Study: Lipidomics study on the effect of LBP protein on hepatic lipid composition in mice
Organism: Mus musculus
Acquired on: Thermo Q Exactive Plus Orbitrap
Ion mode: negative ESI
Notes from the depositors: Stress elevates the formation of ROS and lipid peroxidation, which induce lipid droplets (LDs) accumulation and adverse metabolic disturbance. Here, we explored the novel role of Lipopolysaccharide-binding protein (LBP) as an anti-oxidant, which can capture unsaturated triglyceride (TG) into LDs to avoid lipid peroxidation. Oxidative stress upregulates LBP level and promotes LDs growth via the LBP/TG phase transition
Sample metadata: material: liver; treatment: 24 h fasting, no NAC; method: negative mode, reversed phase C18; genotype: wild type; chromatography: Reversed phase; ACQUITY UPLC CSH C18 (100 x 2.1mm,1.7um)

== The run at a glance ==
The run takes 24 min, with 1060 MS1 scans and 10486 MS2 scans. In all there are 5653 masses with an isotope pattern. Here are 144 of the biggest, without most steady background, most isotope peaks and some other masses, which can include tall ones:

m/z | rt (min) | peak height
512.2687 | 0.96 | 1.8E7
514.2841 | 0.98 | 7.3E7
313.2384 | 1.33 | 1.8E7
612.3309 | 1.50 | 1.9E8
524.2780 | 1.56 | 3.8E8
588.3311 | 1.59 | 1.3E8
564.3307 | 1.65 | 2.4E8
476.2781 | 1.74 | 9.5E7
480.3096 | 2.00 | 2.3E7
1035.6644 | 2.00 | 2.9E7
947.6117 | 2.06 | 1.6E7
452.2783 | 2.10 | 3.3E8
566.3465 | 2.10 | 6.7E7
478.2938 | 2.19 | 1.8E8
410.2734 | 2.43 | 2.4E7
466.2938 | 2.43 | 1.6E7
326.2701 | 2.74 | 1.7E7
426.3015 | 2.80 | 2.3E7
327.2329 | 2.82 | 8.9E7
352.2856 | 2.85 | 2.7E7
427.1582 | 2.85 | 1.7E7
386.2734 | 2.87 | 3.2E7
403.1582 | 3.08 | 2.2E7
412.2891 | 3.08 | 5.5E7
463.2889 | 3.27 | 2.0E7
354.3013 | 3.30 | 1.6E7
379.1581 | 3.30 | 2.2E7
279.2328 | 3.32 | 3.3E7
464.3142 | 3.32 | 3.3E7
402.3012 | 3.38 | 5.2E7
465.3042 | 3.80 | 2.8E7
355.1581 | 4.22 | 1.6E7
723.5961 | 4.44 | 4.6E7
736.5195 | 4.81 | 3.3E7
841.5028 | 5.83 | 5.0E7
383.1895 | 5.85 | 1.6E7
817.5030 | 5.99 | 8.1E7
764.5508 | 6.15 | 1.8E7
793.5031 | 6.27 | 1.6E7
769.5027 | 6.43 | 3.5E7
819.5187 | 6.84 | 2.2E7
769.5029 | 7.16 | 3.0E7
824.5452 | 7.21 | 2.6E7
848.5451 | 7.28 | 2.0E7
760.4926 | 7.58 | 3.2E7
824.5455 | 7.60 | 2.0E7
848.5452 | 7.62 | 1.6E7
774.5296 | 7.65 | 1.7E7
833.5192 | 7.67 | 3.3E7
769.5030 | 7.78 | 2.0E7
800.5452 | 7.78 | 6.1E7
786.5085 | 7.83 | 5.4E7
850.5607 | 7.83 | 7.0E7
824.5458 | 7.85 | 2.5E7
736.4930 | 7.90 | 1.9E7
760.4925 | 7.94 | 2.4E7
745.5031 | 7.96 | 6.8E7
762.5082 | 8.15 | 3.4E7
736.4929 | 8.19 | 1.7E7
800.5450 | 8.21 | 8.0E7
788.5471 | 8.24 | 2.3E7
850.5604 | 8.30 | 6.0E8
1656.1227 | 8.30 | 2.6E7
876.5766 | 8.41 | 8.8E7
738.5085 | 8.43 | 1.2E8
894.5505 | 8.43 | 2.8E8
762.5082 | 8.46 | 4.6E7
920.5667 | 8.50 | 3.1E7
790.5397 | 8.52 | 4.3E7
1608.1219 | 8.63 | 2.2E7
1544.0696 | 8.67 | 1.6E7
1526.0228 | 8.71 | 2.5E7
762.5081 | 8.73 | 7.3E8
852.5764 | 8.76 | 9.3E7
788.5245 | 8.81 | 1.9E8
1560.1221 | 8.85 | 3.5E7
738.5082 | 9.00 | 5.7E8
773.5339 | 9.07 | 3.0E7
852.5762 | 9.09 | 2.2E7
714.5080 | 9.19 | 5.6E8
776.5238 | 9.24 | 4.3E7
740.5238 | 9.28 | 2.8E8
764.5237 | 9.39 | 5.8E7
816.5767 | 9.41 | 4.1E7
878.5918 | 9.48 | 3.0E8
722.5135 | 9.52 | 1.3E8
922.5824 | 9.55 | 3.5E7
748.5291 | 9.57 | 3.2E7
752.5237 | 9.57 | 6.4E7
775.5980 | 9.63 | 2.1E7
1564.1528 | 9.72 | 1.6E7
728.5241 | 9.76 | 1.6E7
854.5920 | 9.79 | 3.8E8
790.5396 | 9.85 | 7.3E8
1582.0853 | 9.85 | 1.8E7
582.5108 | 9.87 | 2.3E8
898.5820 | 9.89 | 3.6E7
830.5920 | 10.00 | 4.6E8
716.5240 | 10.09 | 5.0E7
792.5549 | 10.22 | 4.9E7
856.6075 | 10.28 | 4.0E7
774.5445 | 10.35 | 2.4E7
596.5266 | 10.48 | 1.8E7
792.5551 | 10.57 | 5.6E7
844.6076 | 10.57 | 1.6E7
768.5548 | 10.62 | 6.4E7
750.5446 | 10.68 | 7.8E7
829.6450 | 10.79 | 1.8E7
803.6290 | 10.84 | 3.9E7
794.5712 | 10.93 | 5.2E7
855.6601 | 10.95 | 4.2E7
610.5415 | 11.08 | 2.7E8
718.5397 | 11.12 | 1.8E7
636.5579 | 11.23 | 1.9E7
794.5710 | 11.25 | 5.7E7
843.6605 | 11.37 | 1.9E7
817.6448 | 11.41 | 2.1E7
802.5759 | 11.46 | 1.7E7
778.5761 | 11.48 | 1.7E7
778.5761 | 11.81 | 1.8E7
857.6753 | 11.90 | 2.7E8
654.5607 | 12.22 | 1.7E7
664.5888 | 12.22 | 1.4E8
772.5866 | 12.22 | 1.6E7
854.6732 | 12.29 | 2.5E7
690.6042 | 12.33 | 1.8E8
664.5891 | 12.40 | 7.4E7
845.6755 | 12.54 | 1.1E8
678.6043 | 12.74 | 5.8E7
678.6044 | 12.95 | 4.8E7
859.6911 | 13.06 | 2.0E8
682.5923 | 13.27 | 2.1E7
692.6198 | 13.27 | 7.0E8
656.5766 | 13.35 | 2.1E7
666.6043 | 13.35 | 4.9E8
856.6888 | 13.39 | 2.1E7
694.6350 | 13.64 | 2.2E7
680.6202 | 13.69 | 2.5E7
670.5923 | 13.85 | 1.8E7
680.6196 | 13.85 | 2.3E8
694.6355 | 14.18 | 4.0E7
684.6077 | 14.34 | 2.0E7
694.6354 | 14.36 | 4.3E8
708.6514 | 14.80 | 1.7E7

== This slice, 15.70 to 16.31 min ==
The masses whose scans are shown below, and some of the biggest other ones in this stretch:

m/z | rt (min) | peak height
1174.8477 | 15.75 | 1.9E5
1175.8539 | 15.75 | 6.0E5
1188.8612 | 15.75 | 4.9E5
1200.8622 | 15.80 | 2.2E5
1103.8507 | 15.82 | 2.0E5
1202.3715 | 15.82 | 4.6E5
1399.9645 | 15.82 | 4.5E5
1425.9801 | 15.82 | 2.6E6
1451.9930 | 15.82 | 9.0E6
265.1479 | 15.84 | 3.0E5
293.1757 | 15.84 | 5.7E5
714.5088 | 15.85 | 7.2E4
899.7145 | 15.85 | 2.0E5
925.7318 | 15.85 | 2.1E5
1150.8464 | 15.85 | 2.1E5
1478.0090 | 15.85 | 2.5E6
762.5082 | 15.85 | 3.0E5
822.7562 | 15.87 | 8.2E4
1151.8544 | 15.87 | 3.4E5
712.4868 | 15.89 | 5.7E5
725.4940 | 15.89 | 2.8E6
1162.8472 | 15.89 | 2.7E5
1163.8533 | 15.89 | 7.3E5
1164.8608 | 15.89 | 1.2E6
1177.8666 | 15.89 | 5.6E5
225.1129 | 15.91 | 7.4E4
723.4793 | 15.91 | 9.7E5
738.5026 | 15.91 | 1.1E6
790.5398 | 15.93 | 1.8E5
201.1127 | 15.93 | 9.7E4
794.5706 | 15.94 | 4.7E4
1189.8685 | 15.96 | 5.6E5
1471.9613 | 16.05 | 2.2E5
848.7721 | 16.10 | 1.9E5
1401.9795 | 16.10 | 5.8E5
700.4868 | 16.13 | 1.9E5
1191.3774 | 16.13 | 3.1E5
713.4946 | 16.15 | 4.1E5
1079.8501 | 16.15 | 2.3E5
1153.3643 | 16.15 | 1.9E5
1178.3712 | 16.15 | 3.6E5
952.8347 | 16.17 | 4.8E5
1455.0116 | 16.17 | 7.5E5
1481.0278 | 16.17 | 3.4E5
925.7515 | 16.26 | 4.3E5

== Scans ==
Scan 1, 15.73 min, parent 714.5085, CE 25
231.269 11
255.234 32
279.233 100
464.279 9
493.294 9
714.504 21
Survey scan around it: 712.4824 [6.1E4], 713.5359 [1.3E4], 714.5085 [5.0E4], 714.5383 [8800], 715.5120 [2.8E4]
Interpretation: [M-H]- of PE 34:2, C39H74NO8P.
Peak formulas, by exact mass:
  m/z 279.233 C18H31O2-
  m/z 464.279 C22H43NO7P-
  m/z 493.294 C24H46O8P-
  m/z 714.504 C39H73NO8P- (precursor)

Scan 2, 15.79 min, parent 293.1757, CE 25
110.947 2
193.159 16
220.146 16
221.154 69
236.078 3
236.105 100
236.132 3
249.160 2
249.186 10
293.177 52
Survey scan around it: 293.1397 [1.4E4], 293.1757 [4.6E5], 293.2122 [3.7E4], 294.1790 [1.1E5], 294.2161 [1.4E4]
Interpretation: Composition C17H25O4-; not identified further.
Peak formulas, by exact mass:
  m/z 193.159 C13H21O- (C4H4O3 lost)
  m/z 220.146 C14H20O2-•
  m/z 221.154 C14H21O2- (C3H4O2 lost)
  m/z 236.105 C13H16O4-•
  m/z 249.186 C16H25O2- (CO2 lost)
  m/z 293.177 C17H25O4- (precursor)

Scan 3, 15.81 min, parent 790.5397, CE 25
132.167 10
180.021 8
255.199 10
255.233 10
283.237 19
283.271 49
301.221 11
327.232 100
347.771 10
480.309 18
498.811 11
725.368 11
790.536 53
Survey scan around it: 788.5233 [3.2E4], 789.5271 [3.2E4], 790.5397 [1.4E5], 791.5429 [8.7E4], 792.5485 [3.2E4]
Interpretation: C45H77NO8P-; most likely C45H78NO8P as [M-H]-. No structure assigned. Class: Glycerophospholipids.
Peak formulas, by exact mass:
  m/z 255.233 C16H31O2-
  m/z 327.232 C22H31O2-
  m/z 480.309 C23H47NO7P-
  m/z 790.536 C45H77NO8P- (precursor)

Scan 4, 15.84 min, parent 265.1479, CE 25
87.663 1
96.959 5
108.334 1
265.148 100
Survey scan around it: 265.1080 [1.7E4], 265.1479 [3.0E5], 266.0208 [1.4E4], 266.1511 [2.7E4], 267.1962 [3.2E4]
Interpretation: Tentatively Dodecyl sulfate, CCCCCCCCCCCCOS(=O)(=O)O or a related isomer (C12H26O4S, [M-H]-). Class: Organic sulfuric acids and derivatives. This scan alone may not settle the call.
Peak formulas, by exact mass:
  m/z 96.959 HO4S- (C12H24 lost)
  m/z 265.148 C12H25O4S- (precursor)

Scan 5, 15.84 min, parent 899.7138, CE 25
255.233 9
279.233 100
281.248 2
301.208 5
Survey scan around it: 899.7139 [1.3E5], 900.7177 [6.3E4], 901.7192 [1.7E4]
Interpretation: Ion formula probably C59H95O6-.
Peak formulas, by exact mass:
  m/z 255.233 C16H31O2-
  m/z 279.233 C18H31O2-

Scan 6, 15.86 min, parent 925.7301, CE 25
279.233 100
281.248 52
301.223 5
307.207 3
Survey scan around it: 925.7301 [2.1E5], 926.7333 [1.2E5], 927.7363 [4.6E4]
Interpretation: C61H97O6-; most likely C61H98O6 as [M-H]-. No structure assigned. Class: Glycerolipids.
Peak formulas, by exact mass:
  m/z 279.233 C18H31O2-
  m/z 281.248 C18H33O2-

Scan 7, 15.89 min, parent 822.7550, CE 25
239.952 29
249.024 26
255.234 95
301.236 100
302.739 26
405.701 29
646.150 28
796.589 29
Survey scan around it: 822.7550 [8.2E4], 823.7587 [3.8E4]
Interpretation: Ion formula probably C51H100NO6-. This scan alone may not settle the call.

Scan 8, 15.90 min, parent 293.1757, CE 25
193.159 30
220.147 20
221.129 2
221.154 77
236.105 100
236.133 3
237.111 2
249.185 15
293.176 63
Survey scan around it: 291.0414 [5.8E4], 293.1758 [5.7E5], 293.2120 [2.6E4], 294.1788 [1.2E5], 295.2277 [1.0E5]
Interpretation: Composition C17H25O4-; not identified further.
Peak formulas, by exact mass:
  m/z 193.159 C13H21O- (C4H4O3 lost)
  m/z 220.147 C14H20O2-•
  m/z 221.154 C14H21O2- (C3H4O2 lost)
  m/z 236.105 C13H16O4-•
  m/z 293.176 C17H25O4- (precursor)

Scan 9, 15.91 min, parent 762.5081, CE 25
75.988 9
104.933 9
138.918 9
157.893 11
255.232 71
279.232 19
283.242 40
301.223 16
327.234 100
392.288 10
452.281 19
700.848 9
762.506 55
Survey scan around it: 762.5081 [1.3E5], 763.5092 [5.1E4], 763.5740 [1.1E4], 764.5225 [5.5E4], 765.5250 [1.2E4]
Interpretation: C43H73NO8P-; most likely C43H74NO8P as [M-H]-. No structure assigned. Class: Glycerophospholipids.
Peak formulas, by exact mass:
  m/z 255.232 C16H31O2-
  m/z 279.232 C18H31O2-
  m/z 283.242 C21H31-
  m/z 327.234 C22H31O2-
  m/z 452.281 C28H38NO4-
  m/z 762.506 C43H73NO8P- (precursor)

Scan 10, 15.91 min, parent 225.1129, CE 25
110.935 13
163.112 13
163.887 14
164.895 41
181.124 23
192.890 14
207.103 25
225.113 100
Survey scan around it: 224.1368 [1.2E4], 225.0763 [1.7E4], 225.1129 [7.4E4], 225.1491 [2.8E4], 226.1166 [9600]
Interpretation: Ion formula probably C12H17O4-. The call may need more than this one scan.

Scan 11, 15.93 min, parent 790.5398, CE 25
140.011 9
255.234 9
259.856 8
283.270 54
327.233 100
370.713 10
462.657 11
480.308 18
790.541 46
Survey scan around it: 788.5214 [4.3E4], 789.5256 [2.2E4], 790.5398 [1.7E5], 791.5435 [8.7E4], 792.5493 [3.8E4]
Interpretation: C45H77NO8P-; most likely C45H78NO8P as [M-H]-. No structure assigned. Class: Glycerophospholipids.
Peak formulas, by exact mass:
  m/z 140.011 C2H7NO4P-
  m/z 327.233 C22H31O2-
  m/z 480.308 C23H47NO7P-
  m/z 790.541 C45H77NO8P- (precursor)

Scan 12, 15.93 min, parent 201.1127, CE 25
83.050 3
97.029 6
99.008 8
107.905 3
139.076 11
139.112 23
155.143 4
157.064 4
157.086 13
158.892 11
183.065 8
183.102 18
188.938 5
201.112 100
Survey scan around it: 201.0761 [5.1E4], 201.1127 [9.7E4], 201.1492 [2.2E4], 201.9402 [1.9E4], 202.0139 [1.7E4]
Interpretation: Composition C10H17O4-; not identified further. Class: Fatty Acyls.
Peak formulas, by exact mass:
  m/z 83.050 C5H7O- (C5H10O3 lost)
  m/z 97.029 C5H5O2- (C5H12O2 lost)
  m/z 139.076 C8H11O2- (C2H6O2 lost)
  m/z 139.112 C9H15O- (CH2O3 lost)
  m/z 157.086 C8H13O3- (C2H4O lost)
  m/z 183.102 C10H15O3- (H2O lost)
  m/z 201.112 C10H17O4- (precursor)

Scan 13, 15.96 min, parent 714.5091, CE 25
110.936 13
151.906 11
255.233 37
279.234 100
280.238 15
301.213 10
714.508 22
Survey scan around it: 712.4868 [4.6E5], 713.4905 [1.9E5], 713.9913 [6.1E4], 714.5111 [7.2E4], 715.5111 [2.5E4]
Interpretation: C39H73NO8P-; most likely C39H74NO8P as [M-H]-. No structure assigned. Class: Glycerophospholipids.
Peak formulas, by exact mass:
  m/z 255.233 C16H31O2-
  m/z 279.234 C18H31O2-
  m/z 714.508 C39H73NO8P- (precursor)

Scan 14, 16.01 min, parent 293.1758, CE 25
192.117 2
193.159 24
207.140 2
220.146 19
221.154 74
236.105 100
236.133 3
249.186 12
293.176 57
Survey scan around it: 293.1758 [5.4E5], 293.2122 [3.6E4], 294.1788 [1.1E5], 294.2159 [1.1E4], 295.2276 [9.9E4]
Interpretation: Level 4: C17H25O4-.
Peak formulas, by exact mass:
  m/z 193.159 C13H21O- (C4H4O3 lost)
  m/z 220.146 C14H20O2-•
  m/z 221.154 C14H21O2- (C3H4O2 lost)
  m/z 236.105 C13H16O4-•
  m/z 249.186 C16H25O2- (CO2 lost)
  m/z 293.176 C17H25O4- (precursor)

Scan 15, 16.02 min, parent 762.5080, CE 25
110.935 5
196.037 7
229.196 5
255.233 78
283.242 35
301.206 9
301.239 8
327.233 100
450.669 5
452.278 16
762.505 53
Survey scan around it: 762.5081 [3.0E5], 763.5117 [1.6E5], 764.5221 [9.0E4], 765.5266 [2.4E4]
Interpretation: [M-H]- of PE 16:0_22:6, C43H74NO8P (rule-based lipid annotation).
Peak formulas, by exact mass:
  m/z 196.037 C5H11NO5P-
  m/z 229.196 C17H25-
  m/z 255.233 C16H31O2-
  m/z 283.242 C21H31-
  m/z 301.239 C17H33O4-
  m/z 327.233 C22H31O2-
  m/z 452.278 C21H43NO7P-
  m/z 762.505 C43H73NO8P- (precursor)

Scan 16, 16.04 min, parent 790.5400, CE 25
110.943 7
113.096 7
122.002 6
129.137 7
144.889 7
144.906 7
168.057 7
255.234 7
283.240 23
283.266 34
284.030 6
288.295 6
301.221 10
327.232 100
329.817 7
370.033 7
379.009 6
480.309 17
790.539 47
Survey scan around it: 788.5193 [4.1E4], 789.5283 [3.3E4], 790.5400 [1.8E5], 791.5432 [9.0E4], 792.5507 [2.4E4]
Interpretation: C45H77NO8P-; most likely C45H78NO8P as [M-H]-. No structure assigned. Class: Glycerophospholipids.
Peak formulas, by exact mass:
  m/z 113.096 C7H13O-
  m/z 327.232 C22H31O2-
  m/z 480.309 C23H47NO7P-
  m/z 790.539 C45H77NO8P- (precursor)

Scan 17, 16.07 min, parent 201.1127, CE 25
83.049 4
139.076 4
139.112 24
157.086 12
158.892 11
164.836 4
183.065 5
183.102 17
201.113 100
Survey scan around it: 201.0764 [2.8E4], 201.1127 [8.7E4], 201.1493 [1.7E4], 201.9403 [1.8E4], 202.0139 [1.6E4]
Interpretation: Composition C10H17O4-; not identified further. Class: Fatty Acyls.
Peak formulas, by exact mass:
  m/z 139.076 C8H11O2- (C2H6O2 lost)
  m/z 139.112 C9H15O- (CH2O3 lost)
  m/z 157.086 C8H13O3- (C2H4O lost)
  m/z 183.102 C10H15O3- (H2O lost)
  m/z 201.113 C10H17O4- (precursor)

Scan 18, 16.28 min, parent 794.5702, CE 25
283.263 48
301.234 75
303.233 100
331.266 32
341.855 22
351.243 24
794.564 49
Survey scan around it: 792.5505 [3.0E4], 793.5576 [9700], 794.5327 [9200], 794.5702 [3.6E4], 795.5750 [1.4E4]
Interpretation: C45H81NO8P-; most likely C45H82NO8P as [M-H]-. No structure assigned.

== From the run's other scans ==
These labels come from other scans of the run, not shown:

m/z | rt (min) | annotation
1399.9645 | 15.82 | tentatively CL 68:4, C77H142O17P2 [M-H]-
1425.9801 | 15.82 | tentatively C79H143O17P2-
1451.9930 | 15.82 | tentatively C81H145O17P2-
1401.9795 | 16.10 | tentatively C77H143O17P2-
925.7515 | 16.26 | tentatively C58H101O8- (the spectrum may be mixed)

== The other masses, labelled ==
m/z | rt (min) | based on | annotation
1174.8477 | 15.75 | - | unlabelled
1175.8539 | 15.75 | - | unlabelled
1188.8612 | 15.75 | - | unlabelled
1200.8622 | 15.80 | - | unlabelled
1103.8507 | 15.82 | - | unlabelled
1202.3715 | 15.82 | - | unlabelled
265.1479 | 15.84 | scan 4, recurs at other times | tentatively Dodecyl sulfate or an isomer, C12H26O4S [M-H]-, usually a lab contaminant (perhaps background, or a peak's tail)
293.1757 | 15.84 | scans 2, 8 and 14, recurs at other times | C17H25O4- (perhaps background, or a peak's tail)
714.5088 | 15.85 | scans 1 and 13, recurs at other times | PE 34:2, C39H74NO8P [M-H]- (perhaps background, or a peak's tail)
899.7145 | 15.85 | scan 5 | tentatively C59H95O6-
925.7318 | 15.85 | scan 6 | probably C61H98O6 [M-H]-
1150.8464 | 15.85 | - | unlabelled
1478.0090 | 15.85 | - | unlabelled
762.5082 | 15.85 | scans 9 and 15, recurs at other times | PE 16:0_22:6, C43H74NO8P [M-H]- (perhaps background, or a peak's tail)
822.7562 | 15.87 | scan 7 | tentatively C51H100NO6-
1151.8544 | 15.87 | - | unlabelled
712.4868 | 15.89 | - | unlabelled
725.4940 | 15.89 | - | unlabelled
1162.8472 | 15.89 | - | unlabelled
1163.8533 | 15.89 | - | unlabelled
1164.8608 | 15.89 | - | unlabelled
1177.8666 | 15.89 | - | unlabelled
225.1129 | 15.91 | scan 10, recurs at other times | tentatively C12H17O4- (perhaps background, or a peak's tail)
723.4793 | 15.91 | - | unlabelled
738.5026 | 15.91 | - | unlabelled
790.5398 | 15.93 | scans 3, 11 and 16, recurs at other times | probably C45H78NO8P [M-H]- (perhaps background, or a peak's tail)
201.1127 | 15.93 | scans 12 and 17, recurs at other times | C10H17O4- (perhaps background, or a peak's tail)
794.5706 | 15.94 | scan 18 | probably C45H82NO8P [M-H]-
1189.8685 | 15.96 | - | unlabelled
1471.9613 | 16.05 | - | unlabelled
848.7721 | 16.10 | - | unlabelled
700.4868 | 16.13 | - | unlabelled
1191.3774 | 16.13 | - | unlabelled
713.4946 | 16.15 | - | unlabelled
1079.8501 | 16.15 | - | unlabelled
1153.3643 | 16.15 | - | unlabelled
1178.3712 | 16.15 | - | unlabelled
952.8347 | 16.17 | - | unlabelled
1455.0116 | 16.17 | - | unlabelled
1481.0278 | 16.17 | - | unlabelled